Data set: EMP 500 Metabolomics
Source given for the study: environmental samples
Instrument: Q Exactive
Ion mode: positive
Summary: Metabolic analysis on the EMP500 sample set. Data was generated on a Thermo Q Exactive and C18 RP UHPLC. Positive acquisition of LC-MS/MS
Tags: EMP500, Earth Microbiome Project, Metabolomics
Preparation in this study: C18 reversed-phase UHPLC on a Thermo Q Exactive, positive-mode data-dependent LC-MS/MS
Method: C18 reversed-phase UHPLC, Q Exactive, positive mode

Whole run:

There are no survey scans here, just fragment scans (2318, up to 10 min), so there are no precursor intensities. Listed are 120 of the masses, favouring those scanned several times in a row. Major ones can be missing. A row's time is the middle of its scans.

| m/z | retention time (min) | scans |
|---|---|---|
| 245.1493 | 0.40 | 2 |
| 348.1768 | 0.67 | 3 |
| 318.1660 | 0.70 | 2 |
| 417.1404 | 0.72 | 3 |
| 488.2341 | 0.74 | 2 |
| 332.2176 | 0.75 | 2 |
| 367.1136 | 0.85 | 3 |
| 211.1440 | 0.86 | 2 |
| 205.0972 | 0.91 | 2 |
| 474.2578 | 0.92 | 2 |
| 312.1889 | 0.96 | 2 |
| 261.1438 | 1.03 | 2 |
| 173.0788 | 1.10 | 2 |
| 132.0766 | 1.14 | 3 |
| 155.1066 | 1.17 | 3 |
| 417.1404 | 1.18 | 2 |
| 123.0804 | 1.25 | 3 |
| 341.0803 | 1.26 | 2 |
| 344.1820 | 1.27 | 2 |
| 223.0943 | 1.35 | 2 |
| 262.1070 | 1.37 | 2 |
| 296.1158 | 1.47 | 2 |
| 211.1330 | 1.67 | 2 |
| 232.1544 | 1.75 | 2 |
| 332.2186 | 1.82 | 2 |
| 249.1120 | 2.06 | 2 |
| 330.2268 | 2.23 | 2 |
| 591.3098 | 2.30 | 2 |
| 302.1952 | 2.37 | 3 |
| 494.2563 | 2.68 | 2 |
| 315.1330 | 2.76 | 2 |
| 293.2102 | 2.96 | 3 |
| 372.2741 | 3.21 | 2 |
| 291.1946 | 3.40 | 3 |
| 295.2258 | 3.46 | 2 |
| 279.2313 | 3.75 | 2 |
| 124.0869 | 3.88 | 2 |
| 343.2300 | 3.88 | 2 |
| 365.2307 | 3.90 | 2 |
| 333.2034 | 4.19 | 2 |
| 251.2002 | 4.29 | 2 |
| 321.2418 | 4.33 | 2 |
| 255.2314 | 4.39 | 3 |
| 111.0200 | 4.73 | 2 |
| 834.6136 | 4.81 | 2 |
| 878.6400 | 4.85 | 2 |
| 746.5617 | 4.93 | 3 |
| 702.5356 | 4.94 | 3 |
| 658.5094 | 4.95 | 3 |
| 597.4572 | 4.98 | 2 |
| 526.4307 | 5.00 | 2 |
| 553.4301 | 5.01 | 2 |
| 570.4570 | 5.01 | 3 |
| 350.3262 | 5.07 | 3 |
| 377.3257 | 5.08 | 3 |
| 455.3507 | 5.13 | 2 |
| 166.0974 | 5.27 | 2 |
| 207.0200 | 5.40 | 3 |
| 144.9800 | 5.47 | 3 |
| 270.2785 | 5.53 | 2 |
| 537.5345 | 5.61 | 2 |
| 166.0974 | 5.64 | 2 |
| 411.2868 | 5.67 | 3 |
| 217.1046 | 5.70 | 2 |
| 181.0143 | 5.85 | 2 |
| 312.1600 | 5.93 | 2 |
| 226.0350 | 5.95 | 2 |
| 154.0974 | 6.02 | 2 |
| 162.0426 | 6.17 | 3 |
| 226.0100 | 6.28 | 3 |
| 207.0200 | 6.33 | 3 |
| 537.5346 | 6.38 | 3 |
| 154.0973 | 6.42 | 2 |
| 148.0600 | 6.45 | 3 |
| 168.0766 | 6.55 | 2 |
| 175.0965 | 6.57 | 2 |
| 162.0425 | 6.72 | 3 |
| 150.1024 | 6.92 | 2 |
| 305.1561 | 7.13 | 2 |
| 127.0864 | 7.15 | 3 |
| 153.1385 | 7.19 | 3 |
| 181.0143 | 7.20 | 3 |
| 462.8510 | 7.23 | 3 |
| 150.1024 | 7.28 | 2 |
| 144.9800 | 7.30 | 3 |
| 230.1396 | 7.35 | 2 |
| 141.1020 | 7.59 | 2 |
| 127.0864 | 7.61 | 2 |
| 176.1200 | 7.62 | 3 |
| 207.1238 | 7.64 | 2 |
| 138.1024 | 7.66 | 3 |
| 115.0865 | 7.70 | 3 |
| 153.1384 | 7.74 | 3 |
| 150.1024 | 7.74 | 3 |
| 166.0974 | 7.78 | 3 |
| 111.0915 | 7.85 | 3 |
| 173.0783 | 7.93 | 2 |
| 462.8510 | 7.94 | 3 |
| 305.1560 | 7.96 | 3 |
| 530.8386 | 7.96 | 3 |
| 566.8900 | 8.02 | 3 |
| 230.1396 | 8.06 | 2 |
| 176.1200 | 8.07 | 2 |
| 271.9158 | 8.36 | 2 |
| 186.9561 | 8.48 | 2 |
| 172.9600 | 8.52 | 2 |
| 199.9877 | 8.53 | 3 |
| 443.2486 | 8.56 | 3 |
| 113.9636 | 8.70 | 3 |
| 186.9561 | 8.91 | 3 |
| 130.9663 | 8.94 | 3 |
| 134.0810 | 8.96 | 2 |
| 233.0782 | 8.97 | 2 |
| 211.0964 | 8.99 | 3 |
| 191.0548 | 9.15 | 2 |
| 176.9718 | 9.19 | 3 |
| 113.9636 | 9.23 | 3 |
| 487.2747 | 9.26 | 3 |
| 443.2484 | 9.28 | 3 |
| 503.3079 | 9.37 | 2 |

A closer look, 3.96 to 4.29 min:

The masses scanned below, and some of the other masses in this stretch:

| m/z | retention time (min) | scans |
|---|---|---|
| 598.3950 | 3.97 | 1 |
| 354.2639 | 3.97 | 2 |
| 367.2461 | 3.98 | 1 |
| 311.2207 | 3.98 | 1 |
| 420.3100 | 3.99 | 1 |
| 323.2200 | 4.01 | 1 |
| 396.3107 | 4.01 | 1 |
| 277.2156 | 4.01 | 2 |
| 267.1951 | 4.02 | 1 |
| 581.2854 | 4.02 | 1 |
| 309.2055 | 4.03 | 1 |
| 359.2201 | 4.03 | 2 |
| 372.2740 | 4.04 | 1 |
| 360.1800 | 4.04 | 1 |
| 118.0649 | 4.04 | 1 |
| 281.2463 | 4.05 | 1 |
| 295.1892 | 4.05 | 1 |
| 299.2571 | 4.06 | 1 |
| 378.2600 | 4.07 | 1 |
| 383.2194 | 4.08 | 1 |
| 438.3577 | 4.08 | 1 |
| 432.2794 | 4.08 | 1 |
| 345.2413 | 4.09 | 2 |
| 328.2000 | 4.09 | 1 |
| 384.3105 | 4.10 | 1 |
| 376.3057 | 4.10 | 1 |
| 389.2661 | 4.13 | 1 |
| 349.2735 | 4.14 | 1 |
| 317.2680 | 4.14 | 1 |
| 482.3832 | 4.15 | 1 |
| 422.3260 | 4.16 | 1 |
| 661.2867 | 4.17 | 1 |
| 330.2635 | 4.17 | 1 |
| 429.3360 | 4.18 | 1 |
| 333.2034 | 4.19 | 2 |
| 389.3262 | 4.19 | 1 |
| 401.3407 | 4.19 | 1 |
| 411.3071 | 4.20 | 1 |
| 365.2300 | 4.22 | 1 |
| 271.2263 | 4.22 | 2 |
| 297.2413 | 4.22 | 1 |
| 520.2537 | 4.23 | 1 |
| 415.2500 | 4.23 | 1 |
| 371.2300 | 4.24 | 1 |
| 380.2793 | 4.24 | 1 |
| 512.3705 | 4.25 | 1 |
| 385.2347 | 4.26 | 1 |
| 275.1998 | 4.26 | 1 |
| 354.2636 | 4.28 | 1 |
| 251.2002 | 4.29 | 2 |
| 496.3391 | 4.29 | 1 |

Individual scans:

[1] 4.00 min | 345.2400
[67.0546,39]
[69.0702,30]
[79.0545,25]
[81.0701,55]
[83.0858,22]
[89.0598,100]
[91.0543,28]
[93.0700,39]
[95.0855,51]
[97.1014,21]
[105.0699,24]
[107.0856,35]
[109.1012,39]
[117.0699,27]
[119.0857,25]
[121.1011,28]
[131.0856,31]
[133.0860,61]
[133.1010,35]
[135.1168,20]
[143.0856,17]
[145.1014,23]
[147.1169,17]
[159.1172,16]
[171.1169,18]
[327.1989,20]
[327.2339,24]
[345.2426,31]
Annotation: Tentative composition C22H33O3+. This scan alone may not settle the call.
Peaks:
345.2426 C22H33O3+ precursor
171.1169 C13H15+
159.1172 C12H15+
147.1169 C11H15+
145.1014 C11H13+
143.0856 C11H11+
135.1168 C10H15+
133.1010 C10H13+
131.0856 C10H11+
121.1011 C9H13+
119.0857 C9H11+
117.0699 C9H9+
109.1012 C8H13+
107.0856 C8H11+
105.0699 C8H9+
97.1014 C7H13+
95.0855 C7H11+
93.0700 C7H9+
91.0543 C7H7+
83.0858 C6H11+
81.0701 C6H9+
79.0545 C6H7+
69.0702 C5H9+
67.0546 C5H7+

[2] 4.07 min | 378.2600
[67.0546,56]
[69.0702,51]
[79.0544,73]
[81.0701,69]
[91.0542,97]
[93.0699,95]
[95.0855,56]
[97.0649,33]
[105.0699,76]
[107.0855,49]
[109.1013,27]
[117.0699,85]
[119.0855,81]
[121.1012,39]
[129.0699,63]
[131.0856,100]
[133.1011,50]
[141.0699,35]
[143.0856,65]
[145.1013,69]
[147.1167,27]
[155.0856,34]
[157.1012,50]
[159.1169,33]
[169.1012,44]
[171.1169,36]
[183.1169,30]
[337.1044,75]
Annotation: Composition C20H37NNaO4+; not identified further. Another ion of the same compound would help confirm this.
Peaks:
183.1169 C14H15+
171.1169 C13H15+
169.1012 C13H13+
159.1169 C12H15+
157.1012 C12H13+
155.0856 C12H11+
147.1167 C11H15+
145.1013 C11H13+
143.0856 C11H11+
141.0699 C11H9+
133.1011 C10H13+
131.0856 C10H11+
129.0699 C10H9+
121.1012 C9H13+
119.0855 C9H11+
117.0699 C9H9+
109.1013 C8H13+
107.0855 C8H11+
105.0699 C8H9+
97.0649 C6H9O+
95.0855 C7H11+
93.0699 C7H9+
91.0542 C7H7+
81.0701 C6H9+
79.0544 C6H7+
69.0702 C5H9+
67.0546 C5H7+

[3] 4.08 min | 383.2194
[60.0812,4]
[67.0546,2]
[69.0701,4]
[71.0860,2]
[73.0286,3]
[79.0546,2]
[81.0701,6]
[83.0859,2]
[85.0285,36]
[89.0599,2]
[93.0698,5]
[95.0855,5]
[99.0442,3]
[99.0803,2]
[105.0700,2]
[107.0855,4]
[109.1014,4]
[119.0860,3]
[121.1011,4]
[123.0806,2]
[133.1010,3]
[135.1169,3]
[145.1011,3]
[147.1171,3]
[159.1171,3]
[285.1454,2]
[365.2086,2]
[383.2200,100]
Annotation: Tentative composition C22H32NaO4+.
Structure candidates for C22H32O4 [M+Na]+, most likely first:
0.47 11,17-dihydroxy-6-methylpregn-4-ene-3,20-dione, CC(=O)C1(O)CCC2C3CC(C)C4=CC(=O)CCC4(C)C3C(O)CC21C
0.05 CC12CCC(O)CC1=CCC1C2CCC2(C)C3C4CCC3OC12C(O)O4
0.48 none of these
Peaks:
383.2200 C22H32NaO4+ precursor
365.2086 C22H30NaO3+
285.1454 C16H22NaO3+
159.1171 C12H15+
147.1171 C11H15+
145.1011 C11H13+
135.1169 C10H15+
133.1010 C10H13+
123.0806 C8H11O+
121.1011 C9H13+
119.0860 C9H11+
109.1014 C8H13+
107.0855 C8H11+
105.0700 C8H9+
99.0803 C6H11O+
99.0442 C5H7O2+
95.0855 C7H11+
93.0698 C7H9+
85.0285 C4H5O2+
83.0859 C6H11+
81.0701 C6H9+
79.0546 C6H7+
73.0286 C3H5O2+
71.0860 C5H11+
69.0701 C5H9+
67.0546 C5H7+

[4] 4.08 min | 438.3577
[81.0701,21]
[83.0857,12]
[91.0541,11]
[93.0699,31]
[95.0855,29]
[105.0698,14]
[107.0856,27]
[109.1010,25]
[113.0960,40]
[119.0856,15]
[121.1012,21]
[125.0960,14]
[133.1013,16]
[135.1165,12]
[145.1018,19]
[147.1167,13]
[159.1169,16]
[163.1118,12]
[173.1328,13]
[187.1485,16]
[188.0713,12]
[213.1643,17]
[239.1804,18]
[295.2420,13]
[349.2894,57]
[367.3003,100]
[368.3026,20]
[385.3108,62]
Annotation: [M+NH4]+ of C26H44O4; a weak lead is CCC(=O)CCC(C)C1CCC2C3C(O)CC4CC(O)CCC4(C)C3CC(O)C12C or something close to it. Likely class: Steroids and steroid derivatives.
Structure candidates for C26H44O4 [M+NH4]+, most likely first:
0.40 CCC(=O)CCC(C)C1CCC2C3C(O)CC4CC(O)CCC4(C)C3CC(O)C12C
0.07 CC(C=O)CC(C)C1CCC2C3C(O)C(C)C4CC(O)CCC4(C)C3CC(O)C12C
0.04 CC(=O)CCC(C)C1CCC2C3C(O)CC4(C)CC(O)CCC4(C)C3CC(O)C12C
0.04 CCC(=O)CCC(C)C1CCC2C3CC(O)C4CC(O)CCC4(C)C3CC(O)C12C
0.45 none of these
Peaks:
385.3108 C26H41O2+
367.3003 C26H39O+
349.2894 C26H37+
239.1804 C18H23+
213.1643 C16H21+
187.1485 C14H19+
173.1328 C13H17+
163.1118 C11H15O+
159.1169 C12H15+
147.1167 C11H15+
145.1018 C11H13+
135.1165 C10H15+
133.1013 C10H13+
125.0960 C8H13O+
121.1012 C9H13+
119.0856 C9H11+
113.0960 C7H13O+
109.1010 C8H13+
107.0856 C8H11+
105.0698 C8H9+
95.0855 C7H11+
93.0699 C7H9+
91.0541 C7H7+
83.0857 C6H11+
81.0701 C6H9+

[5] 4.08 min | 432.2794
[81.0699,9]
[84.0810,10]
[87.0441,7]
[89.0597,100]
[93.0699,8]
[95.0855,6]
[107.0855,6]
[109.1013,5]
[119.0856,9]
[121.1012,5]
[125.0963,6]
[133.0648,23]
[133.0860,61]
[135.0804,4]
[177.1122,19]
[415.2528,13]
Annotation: [M+NH4]+ of C18H38O10, probably Nonaethylene glycol, OCCOCCOCCOCCOCCOCCOCCOCCOCCO. Likely class: Organooxygen compounds.
Structure candidates for C18H38O10 [M+NH4]+, most likely first:
0.82 Nonaethylene glycol, OCCOCCOCCOCCOCCOCCOCCOCCOCCO
0.18 none of these
Peaks:
415.2528 C18H39O10+
177.1122 C8H17O4+ (piece *CCOCCOCCOCCO)
135.0804 C9H11O+
133.0860 C6H13O3+ (piece *CCOCCOCCO)
133.0648 C9H9O+
125.0963 C8H13O+
121.1012 C9H13+
119.0856 C9H11+
109.1013 C8H13+
107.0855 C8H11+
95.0855 C7H11+
93.0699 C7H9+
89.0597 C4H9O2+ (piece *CCOCCO)
87.0441 C4H7O2+
81.0699 C6H9+

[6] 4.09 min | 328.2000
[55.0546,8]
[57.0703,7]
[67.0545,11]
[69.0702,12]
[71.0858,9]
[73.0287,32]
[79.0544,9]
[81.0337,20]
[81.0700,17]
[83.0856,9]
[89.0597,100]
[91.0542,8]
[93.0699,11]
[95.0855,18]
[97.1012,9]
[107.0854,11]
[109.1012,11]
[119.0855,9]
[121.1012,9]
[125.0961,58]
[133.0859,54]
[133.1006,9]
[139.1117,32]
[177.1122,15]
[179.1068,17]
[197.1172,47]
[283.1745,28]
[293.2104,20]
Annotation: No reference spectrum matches. Formula: undetermined. By mass alone: 133.1006 C10H13+, 121.1012 C9H13+, 119.0855 C9H11+, 109.1012 C8H13+, 107.0854 C8H11+, 97.1012 C7H13+, 95.0855 C7H11+, 93.0699 C7H9+, 91.0542 C7H7+, 89.0597 C4H9O2+, 83.0856 C6H11+, 81.0700 C6H9+, 81.0337 C5H5O+, 79.0544 C6H7+, 73.0287 C3H5O2+, 71.0858 C5H11+, 69.0702 C5H9+, 67.0545 C5H7+, 57.0703 C4H9+, 55.0546 C4H7+.

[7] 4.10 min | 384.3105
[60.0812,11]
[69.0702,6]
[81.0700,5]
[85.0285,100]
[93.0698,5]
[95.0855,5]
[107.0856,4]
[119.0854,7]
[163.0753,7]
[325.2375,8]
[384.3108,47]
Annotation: Fragments are those of a acylcarnitine. Mass fits CAR 15:1, C22H41NO4, as [M+H]+.
Peaks:
384.3108 C22H42NO4+ precursor
325.2375 C19H33O4+
163.0753 C10H11O2+
119.0854 C9H11+
107.0856 C8H11+
95.0855 C7H11+
93.0698 C7H9+
85.0285 C4H5O2+
81.0700 C6H9+
69.0702 C5H9+
60.0812 C3H10N+

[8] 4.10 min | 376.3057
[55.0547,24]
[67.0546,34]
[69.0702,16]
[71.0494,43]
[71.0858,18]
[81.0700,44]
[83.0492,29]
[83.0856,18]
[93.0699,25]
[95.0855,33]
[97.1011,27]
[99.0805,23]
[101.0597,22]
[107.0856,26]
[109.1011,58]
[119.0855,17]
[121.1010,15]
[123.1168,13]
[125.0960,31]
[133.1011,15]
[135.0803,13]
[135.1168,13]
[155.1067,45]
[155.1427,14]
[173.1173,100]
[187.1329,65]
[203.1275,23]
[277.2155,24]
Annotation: Ion C20H42NO5+, likely [M+NH4]+ of C20H38O5; structure open. Likely class: Fatty Acyls.
Peaks:
277.2155 C18H29O2+
203.1275 C10H19O4+
187.1329 C10H19O3+
173.1173 C9H17O3+
155.1427 C10H19O+
155.1067 C9H15O2+
135.1168 C10H15+
135.0803 C9H11O+
133.1011 C10H13+
125.0960 C8H13O+
123.1168 C9H15+
121.1010 C9H13+
119.0855 C9H11+
109.1011 C8H13+
107.0856 C8H11+
101.0597 C5H9O2+
99.0805 C6H11O+
97.1011 C7H13+
95.0855 C7H11+
93.0699 C7H9+
83.0856 C6H11+
83.0492 C5H7O+
81.0700 C6H9+
71.0858 C5H11+
71.0494 C4H7O+
69.0702 C5H9+
67.0546 C5H7+
55.0547 C4H7+

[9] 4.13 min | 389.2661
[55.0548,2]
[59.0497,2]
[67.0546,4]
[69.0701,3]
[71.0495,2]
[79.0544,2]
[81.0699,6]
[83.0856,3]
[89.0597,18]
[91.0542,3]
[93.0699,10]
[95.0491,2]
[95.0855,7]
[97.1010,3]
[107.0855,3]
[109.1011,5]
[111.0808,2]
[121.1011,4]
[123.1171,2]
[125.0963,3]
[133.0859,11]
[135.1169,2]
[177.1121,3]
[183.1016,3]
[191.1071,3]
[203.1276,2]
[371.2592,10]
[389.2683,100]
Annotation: Tentative composition C24H37O4+. This scan alone may not settle the call.
Structure candidates for C24H36O4 [M+H]+, most likely first:
0.18 3,12-Diketocholanic acid, CC(CCC(=O)O)C1CCC2C3CCC4CC(=O)CCC4(C)C3CC(=O)C12C
0.03 CC(CCC(=O)O)C1CCC2C3CCC4CCCC(=O)C4(C)C3CC(=O)C12C
0.03 3beta-Hydroxy-19-oxochol-5-en-24-oic Acid, CC(CCC(=O)O)C1CCC2C3CC=C4CC(O)CCC4(C=O)C3CCC12C
0.76 none of these
Peaks:
389.2683 C24H37O4+ precursor
371.2592 C24H35O3+
203.1276 C10H19O4+
191.1071 C12H15O2+
183.1016 C10H15O3+
135.1169 C10H15+
125.0963 C8H13O+
123.1171 C9H15+
121.1011 C9H13+
111.0808 C7H11O+
109.1011 C8H13+
107.0855 C8H11+
97.1010 C7H13+
95.0855 C7H11+
95.0491 C6H7O+
93.0699 C7H9+
91.0542 C7H7+
83.0856 C6H11+
81.0699 C6H9+
79.0544 C6H7+
71.0495 C4H7O+
69.0701 C5H9+
67.0546 C5H7+
59.0497 C3H7O+
55.0548 C4H7+

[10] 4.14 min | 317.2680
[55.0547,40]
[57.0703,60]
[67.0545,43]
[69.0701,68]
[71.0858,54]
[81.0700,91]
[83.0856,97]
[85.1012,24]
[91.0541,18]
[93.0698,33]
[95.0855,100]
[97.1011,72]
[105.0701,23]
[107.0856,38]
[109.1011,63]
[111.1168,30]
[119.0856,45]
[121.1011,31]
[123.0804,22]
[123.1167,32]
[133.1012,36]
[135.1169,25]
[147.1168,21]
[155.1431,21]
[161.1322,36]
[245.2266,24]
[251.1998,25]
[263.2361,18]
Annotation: Likely 9,10-Dihydroxystearic acid, CCCCCCCCC(O)C(O)CCCCCCCC(=O)O or a close isomer (C18H36O4, [M+H]+). Likely class: Fatty Acyls.
Peaks:
263.2361 C18H31O+
251.1998 C16H27O2+
245.2266 C18H29+
161.1322 C12H17+
155.1431 C10H19O+
147.1168 C11H15+
135.1169 C10H15+
133.1012 C10H13+
123.1167 C9H15+
123.0804 C8H11O+
121.1011 C9H13+
119.0856 C9H11+
111.1168 C8H15+
109.1011 C8H13+
107.0856 C8H11+
105.0701 C8H9+
97.1011 C7H13+
95.0855 C7H11+
93.0698 C7H9+
91.0541 C7H7+
85.1012 C6H13+
83.0856 C6H11+
81.0700 C6H9+
71.0858 C5H11+
69.0701 C5H9+
67.0545 C5H7+
57.0703 C4H9+
55.0547 C4H7+

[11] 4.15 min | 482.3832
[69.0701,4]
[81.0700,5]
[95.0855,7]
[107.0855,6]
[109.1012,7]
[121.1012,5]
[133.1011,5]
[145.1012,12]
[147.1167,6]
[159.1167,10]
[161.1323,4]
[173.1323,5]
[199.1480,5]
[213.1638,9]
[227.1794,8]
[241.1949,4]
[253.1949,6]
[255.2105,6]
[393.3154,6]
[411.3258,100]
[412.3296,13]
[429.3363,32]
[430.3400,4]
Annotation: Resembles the [M+NH4]+ spectrum of trihydroxycholestanoic acid (CC(CCCC(C)C1CCC2C3C(O)CC4CC(O)CCC4(C)C3CC(O)C12C)C(=O)O, m/z 468.3684); the precursor differs by +CH2. (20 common, 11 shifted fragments) So [M+NH4]+ of C28H48O5. Probably one more CH2 (methylated form or homolog); the site is not known. The formula is firmer than the structure.
Peaks:
429.3363 C28H45O3+
411.3258 C28H43O2+
393.3154 C28H41O+
255.2105 C19H27+
253.1949 C19H25+
241.1949 C18H25+
227.1794 C17H23+
213.1638 C16H21+
199.1480 C15H19+
173.1323 C13H17+
161.1323 C12H17+
159.1167 C12H15+
147.1167 C11H15+
145.1012 C11H13+
133.1011 C10H13+
121.1012 C9H13+
109.1012 C8H13+
107.0855 C8H11+
95.0855 C7H11+
81.0700 C6H9+

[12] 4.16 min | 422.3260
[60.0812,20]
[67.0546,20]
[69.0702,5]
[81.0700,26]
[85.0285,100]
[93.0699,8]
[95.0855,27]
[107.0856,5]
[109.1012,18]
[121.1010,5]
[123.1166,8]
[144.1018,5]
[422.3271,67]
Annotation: CAR 18:3, C25H43NO4, [M+H]+; acylcarnitine by its class-specific fragments.
Peaks:
422.3271 C25H44NO4+ precursor
144.1018 C7H14NO2+
123.1166 C9H15+
121.1010 C9H13+
109.1012 C8H13+
107.0856 C8H11+
95.0855 C7H11+
93.0699 C7H9+
85.0285 C4H5O2+
81.0700 C6H9+
69.0702 C5H9+
67.0546 C5H7+
60.0812 C3H10N+

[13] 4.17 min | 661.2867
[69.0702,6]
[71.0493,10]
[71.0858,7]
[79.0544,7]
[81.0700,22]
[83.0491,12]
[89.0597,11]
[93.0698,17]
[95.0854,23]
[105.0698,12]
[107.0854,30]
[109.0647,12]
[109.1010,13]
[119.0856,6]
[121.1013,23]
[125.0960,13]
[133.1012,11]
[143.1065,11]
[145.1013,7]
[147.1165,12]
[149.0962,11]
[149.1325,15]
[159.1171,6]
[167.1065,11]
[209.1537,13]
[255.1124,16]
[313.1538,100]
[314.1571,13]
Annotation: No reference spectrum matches. Formula: undetermined. By mass alone: 159.1171 C12H15+, 149.1325 C11H17+, 149.0962 C10H13O+, 147.1165 C11H15+, 145.1013 C11H13+, 133.1012 C10H13+, 121.1013 C9H13+, 119.0856 C9H11+, 109.1010 C8H13+, 107.0854 C8H11+, 105.0698 C8H9+, 95.0854 C7H11+, 93.0698 C7H9+, 89.0597 C4H9O2+, 81.0700 C6H9+, 79.0544 C6H7+, 71.0858 C5H11+, 71.0493 C4H7O+, 69.0702 C5H9+.

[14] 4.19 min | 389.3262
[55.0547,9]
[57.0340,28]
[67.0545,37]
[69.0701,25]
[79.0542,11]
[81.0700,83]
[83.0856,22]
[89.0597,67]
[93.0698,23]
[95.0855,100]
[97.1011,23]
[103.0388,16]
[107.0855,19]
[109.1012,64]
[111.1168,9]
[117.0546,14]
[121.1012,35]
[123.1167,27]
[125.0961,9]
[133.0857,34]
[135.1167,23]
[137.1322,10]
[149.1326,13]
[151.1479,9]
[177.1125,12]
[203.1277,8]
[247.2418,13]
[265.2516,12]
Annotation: Ion C22H45O5+, likely [M+H]+ of C22H44O5; structure open.
Peaks:
203.1277 C10H19O4+
151.1479 C11H19+
149.1326 C11H17+
137.1322 C10H17+
135.1167 C10H15+
125.0961 C8H13O+
123.1167 C9H15+
121.1012 C9H13+
117.0546 C5H9O3+
111.1168 C8H15+
109.1012 C8H13+
107.0855 C8H11+
103.0388 C4H7O3+
97.1011 C7H13+
95.0855 C7H11+
93.0698 C7H9+
83.0856 C6H11+
81.0700 C6H9+
79.0542 C6H7+
69.0701 C5H9+
67.0545 C5H7+
57.0340 C3H5O+
55.0547 C4H7+

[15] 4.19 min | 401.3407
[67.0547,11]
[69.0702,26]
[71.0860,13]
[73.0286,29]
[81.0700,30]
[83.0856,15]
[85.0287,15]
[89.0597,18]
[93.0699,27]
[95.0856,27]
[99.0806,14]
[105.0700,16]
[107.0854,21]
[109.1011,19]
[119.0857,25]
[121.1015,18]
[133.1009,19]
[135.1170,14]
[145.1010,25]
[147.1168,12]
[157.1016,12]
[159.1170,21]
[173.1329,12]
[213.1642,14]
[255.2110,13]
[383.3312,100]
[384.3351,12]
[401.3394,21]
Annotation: Ion C27H45O2+, likely [M+H]+ of C27H44O2; structure open. Likely class: Steroids and steroid derivatives.
Structure candidates for C27H44O2 [M+H]+, most likely first:
0.09 25-Hydroxytachysterol 3, CC1=C(C=CC2=CCCC3(C)C2CCC3C(C)CCCC(C)(C)O)CC(O)CC1
0.06 cholesta-5,7-dien-3beta,25-diol, CC(CCCC(C)(C)O)C1CCC2C3=CC=C4CC(O)CCC4(C)C3CCC21C
0.85 none of these
Peaks:
401.3394 C27H45O2+ precursor
383.3312 C27H43O+
255.2110 C19H27+
213.1642 C16H21+
173.1329 C13H17+
159.1170 C12H15+
157.1016 C12H13+
147.1168 C11H15+
145.1010 C11H13+
135.1170 C10H15+
133.1009 C10H13+
121.1015 C9H13+
119.0857 C9H11+
109.1011 C8H13+
107.0854 C8H11+
105.0700 C8H9+
99.0806 C6H11O+
95.0856 C7H11+
93.0699 C7H9+
85.0287 C4H5O2+
83.0856 C6H11+
81.0700 C6H9+
73.0286 C3H5O2+
71.0860 C5H11+
69.0702 C5H9+
67.0547 C5H7+

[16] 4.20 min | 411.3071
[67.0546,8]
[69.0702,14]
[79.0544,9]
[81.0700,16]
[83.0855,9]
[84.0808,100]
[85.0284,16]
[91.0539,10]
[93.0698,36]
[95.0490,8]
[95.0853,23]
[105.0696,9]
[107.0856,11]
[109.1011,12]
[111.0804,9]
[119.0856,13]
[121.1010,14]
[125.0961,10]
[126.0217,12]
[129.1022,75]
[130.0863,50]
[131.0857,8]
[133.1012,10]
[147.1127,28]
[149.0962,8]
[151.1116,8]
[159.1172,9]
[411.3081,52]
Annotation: Elutes with scan 14, and together they fit one molecule, C22H44O5, as [M+H]+ there and [M+Na]+ here. From this scan alone: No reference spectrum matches. Formula candidates: C20H39N6O3+, score 0.11. By mass alone: 159.1172 C12H15+, 149.0962 C10H13O+, 147.1127 C6H15N2O2+, 133.1012 C10H13+, 131.0857 C10H11+, 121.1010 C9H13+, 119.0856 C9H11+, 109.1011 C8H13+, 107.0856 C8H11+, 105.0696 C8H9+, 95.0853 C7H11+, 93.0698 C7H9+, 91.0539 C7H7+, 85.0284 C4H5O2+, 84.0808 C5H10N+, 83.0855 C6H11+, 81.0700 C6H9+, 79.0544 C6H7+, 69.0702 C5H9+, 67.0546 C5H7+.

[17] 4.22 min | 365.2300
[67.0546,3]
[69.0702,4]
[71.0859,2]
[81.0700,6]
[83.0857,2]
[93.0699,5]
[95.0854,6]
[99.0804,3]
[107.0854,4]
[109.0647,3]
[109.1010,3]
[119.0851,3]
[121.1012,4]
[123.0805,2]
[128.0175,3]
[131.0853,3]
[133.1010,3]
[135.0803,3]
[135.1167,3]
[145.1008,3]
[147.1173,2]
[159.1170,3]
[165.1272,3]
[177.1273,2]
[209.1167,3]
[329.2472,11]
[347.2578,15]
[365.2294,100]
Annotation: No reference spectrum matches. Formula: undetermined. By mass alone: 159.1170 C12H15+, 147.1173 C11H15+, 145.1008 C11H13+, 135.1167 C10H15+, 133.1010 C10H13+, 131.0853 C10H11+, 123.0805 C8H11O+, 121.1012 C9H13+, 119.0851 C9H11+, 109.1010 C8H13+, 107.0854 C8H11+, 95.0854 C7H11+, 93.0699 C7H9+, 83.0857 C6H11+, 81.0700 C6H9+, 71.0859 C5H11+, 69.0702 C5H9+, 67.0546 C5H7+.

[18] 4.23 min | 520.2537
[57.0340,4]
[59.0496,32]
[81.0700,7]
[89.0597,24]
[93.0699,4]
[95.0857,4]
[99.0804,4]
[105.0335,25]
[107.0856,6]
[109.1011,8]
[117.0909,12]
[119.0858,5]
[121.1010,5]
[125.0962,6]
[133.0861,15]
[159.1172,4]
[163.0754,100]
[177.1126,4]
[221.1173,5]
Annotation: Ion C27H38NO9+, likely [M+NH4]+ of C27H34O9; structure open. Likely class: Benzene and substituted derivatives.
Peaks:
221.1173 C13H17O3+
177.1126 C8H17O4+
163.0754 C10H11O2+
159.1172 C12H15+
133.0861 C6H13O3+
125.0962 C8H13O+
121.1010 C9H13+
119.0858 C9H11+
117.0909 C6H13O2+
109.1011 C8H13+
107.0856 C8H11+
105.0335 C7H5O+
99.0804 C6H11O+
95.0857 C7H11+
93.0699 C7H9+
89.0597 C4H9O2+
81.0700 C6H9+
59.0496 C3H7O+
57.0340 C3H5O+

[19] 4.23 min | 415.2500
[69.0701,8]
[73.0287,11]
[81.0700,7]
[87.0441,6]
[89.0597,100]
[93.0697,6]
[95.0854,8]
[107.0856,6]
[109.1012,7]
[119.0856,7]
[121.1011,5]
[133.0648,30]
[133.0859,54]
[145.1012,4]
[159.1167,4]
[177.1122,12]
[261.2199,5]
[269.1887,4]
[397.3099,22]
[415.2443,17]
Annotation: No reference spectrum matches. Formula candidates: C22H39O5S+, score 0.66. The first would be C22H38O5S as [M+H]+. Assuming C22H39O5S+: fragments: 269.1887 C19H25O+, 261.2199 C18H29O+, 159.1167 C12H15+, 145.1012 C11H13+, 133.0648 C9H9O+, 121.1011 C9H13+, 119.0856 C9H11+, 109.1012 C8H13+, 107.0856 C8H11+, 95.0854 C7H11+, 93.0697 C7H9+, 87.0441 C4H7O2+, 81.0700 C6H9+, 73.0287 C3H5O2+, 69.0701 C5H9+.

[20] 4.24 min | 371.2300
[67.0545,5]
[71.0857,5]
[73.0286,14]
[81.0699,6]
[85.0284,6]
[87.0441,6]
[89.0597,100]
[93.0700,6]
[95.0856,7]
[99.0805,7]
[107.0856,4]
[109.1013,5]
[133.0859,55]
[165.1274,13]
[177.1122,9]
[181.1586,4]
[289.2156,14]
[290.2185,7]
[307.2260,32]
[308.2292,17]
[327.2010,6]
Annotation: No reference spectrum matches. Formula: undetermined. By mass alone: 95.0856 C7H11+, 93.0700 C7H9+, 89.0597 C4H9O2+, 87.0441 C4H7O2+, 85.0284 C4H5O2+, 81.0699 C6H9+, 73.0286 C3H5O2+, 71.0857 C5H11+.

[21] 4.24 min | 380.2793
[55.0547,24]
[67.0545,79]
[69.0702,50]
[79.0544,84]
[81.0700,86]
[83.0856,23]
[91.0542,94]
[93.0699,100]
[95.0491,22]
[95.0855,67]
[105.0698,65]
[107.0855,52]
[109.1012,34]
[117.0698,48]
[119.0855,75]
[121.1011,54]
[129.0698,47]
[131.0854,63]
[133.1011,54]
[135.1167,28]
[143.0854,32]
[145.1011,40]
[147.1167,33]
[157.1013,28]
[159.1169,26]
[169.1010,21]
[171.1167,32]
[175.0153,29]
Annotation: Ion C22H38NO4+, likely [M+NH4]+ of C22H34O4; structure open.
Peaks:
171.1167 C13H15+
169.1010 C13H13+
159.1169 C12H15+
157.1013 C12H13+
147.1167 C11H15+
145.1011 C11H13+
143.0854 C11H11+
135.1167 C10H15+
133.1011 C10H13+
131.0854 C10H11+
129.0698 C10H9+
121.1011 C9H13+
119.0855 C9H11+
117.0698 C9H9+
109.1012 C8H13+
107.0855 C8H11+
105.0698 C8H9+
95.0855 C7H11+
95.0491 C6H7O+
93.0699 C7H9+
91.0542 C7H7+
83.0856 C6H11+
81.0700 C6H9+
79.0544 C6H7+
69.0702 C5H9+
67.0545 C5H7+
55.0547 C4H7+

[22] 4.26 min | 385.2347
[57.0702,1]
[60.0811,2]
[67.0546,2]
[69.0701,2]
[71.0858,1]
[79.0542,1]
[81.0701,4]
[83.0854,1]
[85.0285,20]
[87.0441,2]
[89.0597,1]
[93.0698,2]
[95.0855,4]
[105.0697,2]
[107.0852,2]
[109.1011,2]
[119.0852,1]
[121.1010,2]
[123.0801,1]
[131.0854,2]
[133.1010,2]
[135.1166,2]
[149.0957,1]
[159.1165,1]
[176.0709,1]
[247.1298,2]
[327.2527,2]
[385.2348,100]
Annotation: Appears at about the same time as scan 21, and together they fit one molecule, C22H34O4, as [M+NH4]+ there and [M+Na]+ here. So this ion is probably C22H34NaO4+.
Peaks:
385.2348 C22H34NaO4+ precursor
247.1298 C13H20NaO3+
159.1165 C12H15+
149.0957 C10H13O+
135.1166 C10H15+
133.1010 C10H13+
131.0854 C10H11+
123.0801 C8H11O+
121.1010 C9H13+
119.0852 C9H11+
109.1011 C8H13+
107.0852 C8H11+
105.0697 C8H9+
95.0855 C7H11+
93.0698 C7H9+
87.0441 C4H7O2+
85.0285 C4H5O2+
83.0854 C6H11+
81.0701 C6H9+
79.0542 C6H7+
71.0858 C5H11+
69.0701 C5H9+
67.0546 C5H7+
57.0702 C4H9+

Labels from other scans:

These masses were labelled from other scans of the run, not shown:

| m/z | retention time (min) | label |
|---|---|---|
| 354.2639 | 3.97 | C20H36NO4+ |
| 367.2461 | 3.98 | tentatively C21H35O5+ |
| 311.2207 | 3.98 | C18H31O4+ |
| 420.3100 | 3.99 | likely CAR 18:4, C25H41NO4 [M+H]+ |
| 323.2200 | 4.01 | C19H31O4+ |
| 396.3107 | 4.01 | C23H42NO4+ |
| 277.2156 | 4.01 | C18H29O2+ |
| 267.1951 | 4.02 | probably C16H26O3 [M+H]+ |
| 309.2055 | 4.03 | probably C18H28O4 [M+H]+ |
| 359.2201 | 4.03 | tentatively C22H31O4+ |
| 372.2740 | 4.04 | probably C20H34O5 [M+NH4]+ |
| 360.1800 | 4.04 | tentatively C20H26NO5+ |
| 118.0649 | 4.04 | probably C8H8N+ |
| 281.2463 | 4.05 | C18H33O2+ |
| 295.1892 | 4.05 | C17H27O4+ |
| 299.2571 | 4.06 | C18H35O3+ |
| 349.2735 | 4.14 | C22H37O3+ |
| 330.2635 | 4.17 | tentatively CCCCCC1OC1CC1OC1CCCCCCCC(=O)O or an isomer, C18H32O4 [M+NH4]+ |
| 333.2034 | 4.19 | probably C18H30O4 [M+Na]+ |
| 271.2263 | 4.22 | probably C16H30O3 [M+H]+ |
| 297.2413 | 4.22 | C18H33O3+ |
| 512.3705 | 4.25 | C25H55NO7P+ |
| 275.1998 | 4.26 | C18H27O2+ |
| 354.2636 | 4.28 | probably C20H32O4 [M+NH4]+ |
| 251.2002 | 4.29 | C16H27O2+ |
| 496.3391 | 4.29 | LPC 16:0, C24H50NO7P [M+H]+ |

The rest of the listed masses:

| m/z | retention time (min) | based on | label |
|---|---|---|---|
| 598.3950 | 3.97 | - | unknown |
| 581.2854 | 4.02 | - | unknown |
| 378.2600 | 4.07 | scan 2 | probably C20H37NNaO4+ |
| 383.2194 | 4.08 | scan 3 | tentatively C22H32NaO4+ |
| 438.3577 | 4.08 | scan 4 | tentatively CCC(=O)CCC(C)C1CCC2C3C(O)CC4CC(O)CCC4(C)C3CC(O)C12C or an isomer, C26H44O4 [M+NH4]+ |
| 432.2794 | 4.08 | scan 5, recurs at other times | likely Nonaethylene glycol, C18H38O10 [M+NH4]+, usually a lab contaminant (perhaps background, or a peak's tail) |
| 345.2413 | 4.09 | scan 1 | tentatively C22H33O3+ |
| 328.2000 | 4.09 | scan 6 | unknown |
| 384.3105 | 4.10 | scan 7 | CAR 15:1, C22H41NO4 [M+H]+ |
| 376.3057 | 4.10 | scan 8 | probably C20H38O5 [M+NH4]+ |
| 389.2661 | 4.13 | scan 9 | tentatively C24H37O4+ |
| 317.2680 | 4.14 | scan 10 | likely 9,10-Dihydroxystearic acid or an isomer, C18H36O4 [M+H]+ |
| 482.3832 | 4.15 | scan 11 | probably C28H48O5 [M+NH4]+ |
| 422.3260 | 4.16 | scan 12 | CAR 18:3, C25H43NO4 [M+H]+ |
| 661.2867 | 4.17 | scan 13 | unknown |
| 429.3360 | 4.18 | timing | probably [M+H-2H2O]+ of the molecule that gives 482.3832 (C28H48O5) |
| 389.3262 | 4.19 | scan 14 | probably C22H44O5 [M+H]+ |
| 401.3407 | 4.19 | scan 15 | probably C27H44O2 [M+H]+ |
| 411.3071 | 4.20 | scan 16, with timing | probably [M+Na]+ of the molecule that gives 389.3262 (C22H44O5) |
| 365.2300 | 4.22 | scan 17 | unknown |
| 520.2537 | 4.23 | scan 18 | probably C27H34O9 [M+NH4]+ |
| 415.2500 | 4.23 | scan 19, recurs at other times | unknown (perhaps background, or a peak's tail) |
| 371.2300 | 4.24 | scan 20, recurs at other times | unknown (perhaps background, or a peak's tail) |
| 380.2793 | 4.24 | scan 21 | probably C22H34O4 [M+NH4]+ |
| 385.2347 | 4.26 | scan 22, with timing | probably [M+Na]+ of the molecule that gives 380.2793 (C22H34O4) |

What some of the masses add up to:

- At 4.15 min, 2 masses probably come from one molecule, C28H48O5: 482.3832 [M+NH4]+ and 429.3360 [M+H-2H2O]+.
- At 4.19 min, 2 masses probably come from one molecule, C22H44O5: 389.3262 [M+H]+ and 411.3071 [M+Na]+.
- At 4.24 min, 2 masses probably come from one molecule, C22H34O4: 380.2793 [M+NH4]+ and 385.2347 [M+Na]+.